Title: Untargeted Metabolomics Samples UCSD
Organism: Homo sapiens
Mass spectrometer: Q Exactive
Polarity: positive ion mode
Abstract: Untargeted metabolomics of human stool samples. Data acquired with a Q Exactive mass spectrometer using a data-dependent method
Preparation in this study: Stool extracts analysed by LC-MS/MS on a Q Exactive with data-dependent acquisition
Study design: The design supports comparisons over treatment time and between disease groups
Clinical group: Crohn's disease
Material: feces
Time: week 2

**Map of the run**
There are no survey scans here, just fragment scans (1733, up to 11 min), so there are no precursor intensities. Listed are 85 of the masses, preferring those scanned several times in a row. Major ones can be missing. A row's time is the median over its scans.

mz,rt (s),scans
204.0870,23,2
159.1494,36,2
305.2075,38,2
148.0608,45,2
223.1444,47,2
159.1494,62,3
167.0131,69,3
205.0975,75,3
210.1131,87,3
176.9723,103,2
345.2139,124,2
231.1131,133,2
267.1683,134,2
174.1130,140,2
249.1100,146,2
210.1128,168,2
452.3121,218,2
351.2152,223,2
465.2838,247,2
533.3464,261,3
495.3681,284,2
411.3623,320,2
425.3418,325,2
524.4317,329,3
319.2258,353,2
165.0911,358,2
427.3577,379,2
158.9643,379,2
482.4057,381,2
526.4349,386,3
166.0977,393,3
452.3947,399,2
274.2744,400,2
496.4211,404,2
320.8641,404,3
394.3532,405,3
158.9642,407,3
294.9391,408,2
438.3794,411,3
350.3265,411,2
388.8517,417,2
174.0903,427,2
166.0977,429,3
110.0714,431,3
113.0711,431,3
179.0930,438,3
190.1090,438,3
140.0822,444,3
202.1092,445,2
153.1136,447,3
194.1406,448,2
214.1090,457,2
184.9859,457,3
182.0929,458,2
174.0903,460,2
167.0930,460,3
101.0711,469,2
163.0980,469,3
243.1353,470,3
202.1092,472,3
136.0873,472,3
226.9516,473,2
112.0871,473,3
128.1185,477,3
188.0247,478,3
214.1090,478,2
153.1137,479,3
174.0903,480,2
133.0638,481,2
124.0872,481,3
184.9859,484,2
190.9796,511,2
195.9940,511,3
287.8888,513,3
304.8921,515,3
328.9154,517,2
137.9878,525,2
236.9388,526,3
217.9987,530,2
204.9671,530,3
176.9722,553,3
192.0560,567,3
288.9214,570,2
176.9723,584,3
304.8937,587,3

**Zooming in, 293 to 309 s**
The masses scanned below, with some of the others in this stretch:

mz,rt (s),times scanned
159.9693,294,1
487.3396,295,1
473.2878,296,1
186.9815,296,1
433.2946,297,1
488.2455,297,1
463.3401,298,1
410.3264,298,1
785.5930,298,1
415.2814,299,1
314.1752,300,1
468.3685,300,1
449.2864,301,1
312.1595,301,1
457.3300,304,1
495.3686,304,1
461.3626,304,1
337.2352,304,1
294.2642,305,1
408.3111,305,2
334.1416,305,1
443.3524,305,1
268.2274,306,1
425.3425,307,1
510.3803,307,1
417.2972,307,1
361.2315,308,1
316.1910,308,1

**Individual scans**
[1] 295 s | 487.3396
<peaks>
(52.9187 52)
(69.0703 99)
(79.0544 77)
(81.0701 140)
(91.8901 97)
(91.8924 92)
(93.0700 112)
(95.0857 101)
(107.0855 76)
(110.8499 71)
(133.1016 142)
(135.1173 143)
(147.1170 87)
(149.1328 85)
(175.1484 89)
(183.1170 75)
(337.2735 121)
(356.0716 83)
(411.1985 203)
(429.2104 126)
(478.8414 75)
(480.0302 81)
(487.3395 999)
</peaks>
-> Tentative composition C28H48NaO5+. This ion alone may not settle the call. (p = 0.74)

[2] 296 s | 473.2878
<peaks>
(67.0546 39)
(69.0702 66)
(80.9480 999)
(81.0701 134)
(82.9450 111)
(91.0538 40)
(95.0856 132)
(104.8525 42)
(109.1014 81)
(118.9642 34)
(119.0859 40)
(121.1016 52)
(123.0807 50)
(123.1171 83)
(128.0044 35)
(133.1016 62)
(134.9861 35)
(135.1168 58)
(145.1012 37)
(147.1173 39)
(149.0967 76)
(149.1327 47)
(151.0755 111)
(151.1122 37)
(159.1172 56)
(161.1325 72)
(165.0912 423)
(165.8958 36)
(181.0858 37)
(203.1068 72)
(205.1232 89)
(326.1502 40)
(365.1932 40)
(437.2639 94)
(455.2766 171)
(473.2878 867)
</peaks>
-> Precursor loses H2O to 455.2766. Tentative composition C26H42NaO6+.

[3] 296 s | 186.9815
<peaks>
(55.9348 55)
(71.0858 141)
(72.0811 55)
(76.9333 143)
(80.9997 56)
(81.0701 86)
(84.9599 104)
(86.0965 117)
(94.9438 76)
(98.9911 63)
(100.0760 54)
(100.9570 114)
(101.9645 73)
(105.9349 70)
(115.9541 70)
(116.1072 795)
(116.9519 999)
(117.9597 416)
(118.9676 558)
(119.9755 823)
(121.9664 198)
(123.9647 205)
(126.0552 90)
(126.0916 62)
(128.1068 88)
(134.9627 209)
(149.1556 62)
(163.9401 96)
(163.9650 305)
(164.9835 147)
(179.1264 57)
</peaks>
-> Reads as inorganic or metal-containing ion. (p = 0.80)

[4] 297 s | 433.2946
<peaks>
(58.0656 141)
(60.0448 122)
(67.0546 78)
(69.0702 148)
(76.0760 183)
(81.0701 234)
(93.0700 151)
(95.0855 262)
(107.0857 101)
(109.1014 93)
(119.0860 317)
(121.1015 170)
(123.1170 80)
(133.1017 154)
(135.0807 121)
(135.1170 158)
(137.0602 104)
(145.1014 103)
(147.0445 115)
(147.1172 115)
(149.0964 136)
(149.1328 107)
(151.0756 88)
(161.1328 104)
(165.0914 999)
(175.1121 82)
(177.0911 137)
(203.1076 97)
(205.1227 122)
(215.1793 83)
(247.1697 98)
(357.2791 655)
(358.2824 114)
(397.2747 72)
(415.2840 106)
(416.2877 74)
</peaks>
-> Precursor loses H2O to 415.2840. Tentative composition C26H41O5+. (p = 0.70)

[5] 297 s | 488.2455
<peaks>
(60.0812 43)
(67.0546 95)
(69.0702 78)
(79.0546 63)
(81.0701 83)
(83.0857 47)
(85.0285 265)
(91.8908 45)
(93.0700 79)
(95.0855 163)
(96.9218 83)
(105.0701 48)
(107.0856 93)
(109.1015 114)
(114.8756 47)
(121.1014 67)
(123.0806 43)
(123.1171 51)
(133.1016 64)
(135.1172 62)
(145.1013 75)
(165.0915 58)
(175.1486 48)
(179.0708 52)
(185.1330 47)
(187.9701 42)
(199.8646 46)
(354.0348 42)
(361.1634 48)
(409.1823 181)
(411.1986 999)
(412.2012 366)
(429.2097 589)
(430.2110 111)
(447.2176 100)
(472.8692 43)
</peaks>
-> Small ions: 109.1015 C8H13+, 107.0856 C8H11+, 95.0855 C7H11+, 85.0285 C4H5O2+, 67.0546 C5H7+. Possible markers: 85.0285 (the acylcarnitine marker). Formula: undetermined. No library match.

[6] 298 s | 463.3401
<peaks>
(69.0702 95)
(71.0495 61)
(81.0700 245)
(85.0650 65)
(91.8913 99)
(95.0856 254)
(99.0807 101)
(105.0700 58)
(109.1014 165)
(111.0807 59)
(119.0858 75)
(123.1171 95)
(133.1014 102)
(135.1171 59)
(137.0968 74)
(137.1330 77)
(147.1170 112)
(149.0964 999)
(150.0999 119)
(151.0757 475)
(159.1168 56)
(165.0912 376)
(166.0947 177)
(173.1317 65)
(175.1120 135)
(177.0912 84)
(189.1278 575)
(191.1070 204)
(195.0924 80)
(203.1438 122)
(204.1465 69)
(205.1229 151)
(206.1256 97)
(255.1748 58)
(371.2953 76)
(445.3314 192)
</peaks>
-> Tentative composition C28H47O5+. This scan alone may not settle the call. (p = 0.69)

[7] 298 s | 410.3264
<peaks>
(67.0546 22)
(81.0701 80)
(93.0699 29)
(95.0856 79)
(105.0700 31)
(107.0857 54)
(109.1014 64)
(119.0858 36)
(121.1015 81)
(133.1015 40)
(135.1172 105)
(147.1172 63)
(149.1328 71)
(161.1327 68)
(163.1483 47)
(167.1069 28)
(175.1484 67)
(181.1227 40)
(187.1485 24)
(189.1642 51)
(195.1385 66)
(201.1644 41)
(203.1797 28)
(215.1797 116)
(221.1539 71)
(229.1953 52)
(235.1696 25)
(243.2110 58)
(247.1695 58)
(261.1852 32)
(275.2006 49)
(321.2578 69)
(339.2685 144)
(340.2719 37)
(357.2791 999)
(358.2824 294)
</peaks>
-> Fragments: 357.2791 C24H37O2+, 339.2685 C24H35O+. Level 2: Deoxycholic acid | C24H40O4 | [M+NH4]+ | CC(CCC(=O)O)C1CCC2C3CCC4CC(O)CCC4(C)C3CC(O)C12C Ambiguous: ChenoDeoxyCholic acid (CC(CCC(=O)O)C1CCC2C3C(O)CC4CC(O)CCC4(C)C3CCC12C) fits too. (Steroids and steroid derivatives)

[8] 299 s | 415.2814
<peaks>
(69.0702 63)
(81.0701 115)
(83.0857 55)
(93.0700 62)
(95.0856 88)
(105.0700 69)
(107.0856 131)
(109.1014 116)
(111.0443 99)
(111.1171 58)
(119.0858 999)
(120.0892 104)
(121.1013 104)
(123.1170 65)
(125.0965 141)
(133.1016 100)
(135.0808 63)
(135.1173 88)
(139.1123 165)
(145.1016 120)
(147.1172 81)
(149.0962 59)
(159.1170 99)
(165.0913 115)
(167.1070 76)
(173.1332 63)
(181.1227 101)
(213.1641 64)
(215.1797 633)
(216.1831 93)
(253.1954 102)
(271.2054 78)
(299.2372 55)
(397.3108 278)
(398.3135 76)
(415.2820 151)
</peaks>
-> Appears at about the same time as scan 7, and together they fit one molecule, C24H40O4, as [M+NH4]+ there and [M+Na]+ here. The ion is then C24H40NaO4+.
Structure candidates for C24H40O4 [M+Na]+, most likely first:
  10% Deoxycholic acid, CC(CCC(=O)O)C1CCC2C3CCC4CC(O)CCC4(C)C3CC(O)C12C
  10% ChenoDeoxyCholic acid, CC(CCC(=O)O)C1CCC2C3C(O)CC4CC(O)CCC4(C)C3CCC12C
  5% Hyodeoxycholic acid, CC(CCC(=O)O)C1CCC2C3CC(O)C4CC(O)CCC4(C)C3CCC12C
  4% CC(CCC(=O)O)C1CCC2C3CCC4CC(O)CCC4(C)C3C(O)CC12C
  3% Isodeoxycholic acid, CC(CCC(=O)O)C1CCC2C3C(O)CC4CCCCC4(C)C3CC(O)C12C
  68% other

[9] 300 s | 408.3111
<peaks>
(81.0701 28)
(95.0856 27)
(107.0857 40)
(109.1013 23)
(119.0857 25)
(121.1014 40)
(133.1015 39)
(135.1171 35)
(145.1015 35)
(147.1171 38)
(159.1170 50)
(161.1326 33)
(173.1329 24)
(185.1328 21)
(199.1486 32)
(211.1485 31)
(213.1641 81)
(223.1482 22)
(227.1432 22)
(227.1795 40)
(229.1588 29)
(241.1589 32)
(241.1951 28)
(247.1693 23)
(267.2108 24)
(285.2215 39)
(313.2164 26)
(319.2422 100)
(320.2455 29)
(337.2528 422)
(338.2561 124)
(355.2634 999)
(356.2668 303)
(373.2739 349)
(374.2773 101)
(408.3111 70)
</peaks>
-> Precursor loses H2O + NH3 to 373.2739. Peaks explained: 355.2634 C24H35O2+, 337.2528 C24H33O+. Tentatively 7alpha-hydroxy-3-oxo-5beta-cholan-24-oate, CC(CCC(=O)O)C1CCC2C3C(O)CC4CC(=O)CCC4(C)C3CCC12C or a related isomer (C24H38O4, [M+NH4]+). (p = 0.68) Likely class: Steroids and steroid derivatives.

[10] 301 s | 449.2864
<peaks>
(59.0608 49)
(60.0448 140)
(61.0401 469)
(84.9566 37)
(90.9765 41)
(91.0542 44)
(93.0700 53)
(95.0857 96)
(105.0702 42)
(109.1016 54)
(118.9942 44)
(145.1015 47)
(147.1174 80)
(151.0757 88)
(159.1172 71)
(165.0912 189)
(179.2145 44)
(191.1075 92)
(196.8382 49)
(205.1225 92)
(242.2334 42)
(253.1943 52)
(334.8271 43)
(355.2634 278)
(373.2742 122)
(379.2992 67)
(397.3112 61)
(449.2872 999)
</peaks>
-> Tentative composition C24H42NaO6+. This scan alone may not settle the call. (p = 0.75)

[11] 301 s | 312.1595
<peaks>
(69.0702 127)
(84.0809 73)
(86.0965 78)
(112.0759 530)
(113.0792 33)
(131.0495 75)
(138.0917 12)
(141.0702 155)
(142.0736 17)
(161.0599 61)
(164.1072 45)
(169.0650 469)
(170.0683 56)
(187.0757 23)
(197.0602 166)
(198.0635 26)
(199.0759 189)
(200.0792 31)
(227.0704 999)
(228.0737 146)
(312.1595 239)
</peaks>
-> Likely Piperettine, O=C(C=CC=CC=Cc1ccc2c(c1)OCO2)N1CCCCC1 (C19H21NO3, [M+H]+). (p = 0.72). Likely class: Benzodioxoles.
Structure candidates for C19H21NO3 [M+H]+, most likely first:
  72% Piperettine, O=C(C=CC=CC=Cc1ccc2c(c1)OCO2)N1CCCCC1
  28% other

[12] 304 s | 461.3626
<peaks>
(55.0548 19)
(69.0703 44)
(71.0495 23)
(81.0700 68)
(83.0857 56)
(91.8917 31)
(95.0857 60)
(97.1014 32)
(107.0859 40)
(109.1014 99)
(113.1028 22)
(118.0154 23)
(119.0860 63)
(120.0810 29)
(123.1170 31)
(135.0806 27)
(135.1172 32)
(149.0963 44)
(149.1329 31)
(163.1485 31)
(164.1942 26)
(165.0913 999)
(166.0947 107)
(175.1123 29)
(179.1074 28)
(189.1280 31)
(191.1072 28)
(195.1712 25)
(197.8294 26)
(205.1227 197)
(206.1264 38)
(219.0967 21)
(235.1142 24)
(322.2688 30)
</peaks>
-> Tentatively 13'-carboxy-alpha-tocopherol, Cc1c(C)c2c(c(C)c1O)CCC(C)(CCCC(C)CCCC(C)CCCC(C)C(=O)O)O2 or a related isomer (C29H48O4, [M+H]+). (p = 0.52) Likely class: Prenol lipids.

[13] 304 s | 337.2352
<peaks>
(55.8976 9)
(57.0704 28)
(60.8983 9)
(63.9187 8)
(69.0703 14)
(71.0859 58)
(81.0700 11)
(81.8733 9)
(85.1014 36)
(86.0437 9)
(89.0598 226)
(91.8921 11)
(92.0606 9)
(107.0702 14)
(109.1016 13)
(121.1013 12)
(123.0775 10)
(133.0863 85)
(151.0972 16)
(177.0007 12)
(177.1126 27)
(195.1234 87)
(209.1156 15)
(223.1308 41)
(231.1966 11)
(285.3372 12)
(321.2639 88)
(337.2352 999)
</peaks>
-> Ion C18H34NaO4+, likely [M+Na]+ of C18H34O4; structure open. This ion alone may not settle the call. (p = 0.79)

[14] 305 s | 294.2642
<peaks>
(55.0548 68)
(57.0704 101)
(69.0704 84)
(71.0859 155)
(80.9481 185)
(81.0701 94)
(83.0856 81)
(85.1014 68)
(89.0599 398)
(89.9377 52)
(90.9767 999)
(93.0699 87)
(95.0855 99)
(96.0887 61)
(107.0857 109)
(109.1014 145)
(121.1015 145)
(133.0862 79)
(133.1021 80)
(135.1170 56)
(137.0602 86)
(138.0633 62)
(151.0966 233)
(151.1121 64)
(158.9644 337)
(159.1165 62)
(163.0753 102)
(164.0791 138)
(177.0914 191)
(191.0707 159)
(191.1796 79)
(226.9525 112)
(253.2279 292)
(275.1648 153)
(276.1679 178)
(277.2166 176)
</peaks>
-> Composition C15H36NO4+; not identified further. This scan alone may not settle the call. Some main peaks are unassigned, so the spectrum may be mixed.

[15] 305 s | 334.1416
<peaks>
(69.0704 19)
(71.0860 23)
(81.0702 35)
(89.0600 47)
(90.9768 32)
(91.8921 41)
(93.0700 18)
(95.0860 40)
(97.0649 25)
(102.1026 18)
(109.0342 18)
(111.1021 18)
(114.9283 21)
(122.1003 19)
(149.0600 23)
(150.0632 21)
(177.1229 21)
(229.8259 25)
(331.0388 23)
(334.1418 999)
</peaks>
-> Appears at about the same time as scan 11, and together they fit one molecule, C19H21NO3, as [M+H]+ there and [M+Na]+ here. The ion is then C19H21NNaO3+.

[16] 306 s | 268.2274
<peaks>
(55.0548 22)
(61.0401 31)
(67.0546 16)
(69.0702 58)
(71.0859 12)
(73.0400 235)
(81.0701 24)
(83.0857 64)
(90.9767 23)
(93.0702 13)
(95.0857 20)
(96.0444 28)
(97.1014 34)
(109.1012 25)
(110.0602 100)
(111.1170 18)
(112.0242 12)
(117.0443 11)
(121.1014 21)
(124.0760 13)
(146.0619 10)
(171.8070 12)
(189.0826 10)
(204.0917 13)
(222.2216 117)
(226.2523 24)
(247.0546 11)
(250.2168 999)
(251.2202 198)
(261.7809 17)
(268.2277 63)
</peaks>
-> Assigned product ions: 250.2168 C16H28NO+, 222.2216 C15H28N+, 110.0602 C6H8NO+, 83.0857 C6H11+, 69.0702 C5H9+. Composition C16H30NO2+; not identified further. (p = 1.00)

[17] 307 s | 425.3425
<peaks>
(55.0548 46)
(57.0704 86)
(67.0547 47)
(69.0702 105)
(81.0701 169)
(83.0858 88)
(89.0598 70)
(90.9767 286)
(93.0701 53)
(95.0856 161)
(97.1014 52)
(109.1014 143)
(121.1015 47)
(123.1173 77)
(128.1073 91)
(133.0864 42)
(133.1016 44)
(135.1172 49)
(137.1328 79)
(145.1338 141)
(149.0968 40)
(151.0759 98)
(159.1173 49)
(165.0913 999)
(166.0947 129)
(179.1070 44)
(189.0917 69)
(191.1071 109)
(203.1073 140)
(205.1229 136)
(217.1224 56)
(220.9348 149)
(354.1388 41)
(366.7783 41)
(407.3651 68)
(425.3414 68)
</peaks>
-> Ion C29H45O2+, likely [M+H]+ of C29H44O2; structure open. (p = 0.85). Likely class: Prenol lipids.
Structure candidates for C29H44O2 [M+H]+, most likely first:
  48% alpha-Tocotrienol, CC(C)=CCCC(C)=CCCC(C)=CCCC1(C)CCc2c(C)c(O)c(C)c(C)c2O1
  11% C=C(CCC=C(C)CCC=C(C)CCC=C(C)C)CCc1c(C)c(O)c(C)c(C)c1O
  5% C=CC(=C(C)CCC=C(C)CCCC(C)C)C1(C)CCc2c(C)c(O)c(C)c(C)c2O1
  36% other

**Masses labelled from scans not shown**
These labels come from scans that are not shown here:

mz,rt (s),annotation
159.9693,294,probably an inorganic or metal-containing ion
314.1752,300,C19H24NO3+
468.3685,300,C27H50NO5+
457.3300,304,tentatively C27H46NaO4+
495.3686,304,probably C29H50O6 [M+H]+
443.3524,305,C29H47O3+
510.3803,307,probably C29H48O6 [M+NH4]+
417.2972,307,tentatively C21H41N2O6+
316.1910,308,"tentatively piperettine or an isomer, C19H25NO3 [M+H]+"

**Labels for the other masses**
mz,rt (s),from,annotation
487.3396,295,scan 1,tentatively C28H48NaO5+
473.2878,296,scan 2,tentatively C26H42NaO6+
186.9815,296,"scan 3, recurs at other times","probably an inorganic or metal-containing ion (perhaps background, or a peak's tail)"
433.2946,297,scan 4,tentatively C26H41O5+
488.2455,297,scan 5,unassigned
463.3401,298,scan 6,tentatively C28H47O5+
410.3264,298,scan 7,"putatively Deoxycholic acid or an isomer, C24H40O4 [M+NH4]+"
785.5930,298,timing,probably [2M+H]+ of the molecule that gives 410.3264 (putatively Deoxycholic acid or an isomer)
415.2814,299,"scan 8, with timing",probably [M+Na]+ of the molecule that gives 410.3264 (putatively Deoxycholic acid or an isomer)
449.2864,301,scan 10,tentatively C24H42NaO6+
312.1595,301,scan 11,"likely Piperettine, C19H21NO3 [M+H]+"
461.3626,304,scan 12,"tentatively 13'-carboxy-alpha-tocopherol or an isomer, C29H48O4 [M+H]+"
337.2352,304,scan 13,probably C18H34O4 [M+Na]+
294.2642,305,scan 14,probably C15H36NO4+ (the spectrum may be mixed)
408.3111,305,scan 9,"tentatively 7alpha-hydroxy-3-oxo-5beta-cholan-24-oate or an isomer, C24H38O4 [M+NH4]+"
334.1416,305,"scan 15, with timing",probably [M+Na]+ of the molecule that gives 312.1595 (likely Piperettine)
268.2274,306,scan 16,C16H30NO2+
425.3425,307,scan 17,probably C29H44O2 [M+H]+
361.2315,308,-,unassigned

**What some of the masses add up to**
- At 298 s, 3 masses probably come from one molecule, putatively Deoxycholic acid or an isomer (C24H40O4): 410.3264 [M+NH4]+, 415.2814 [M+Na]+ and 785.5930 [2M+H]+.
- At 301 s, 2 masses probably come from one molecule, likely Piperettine (C19H21NO3): 312.1595 [M+H]+ and 334.1416 [M+Na]+.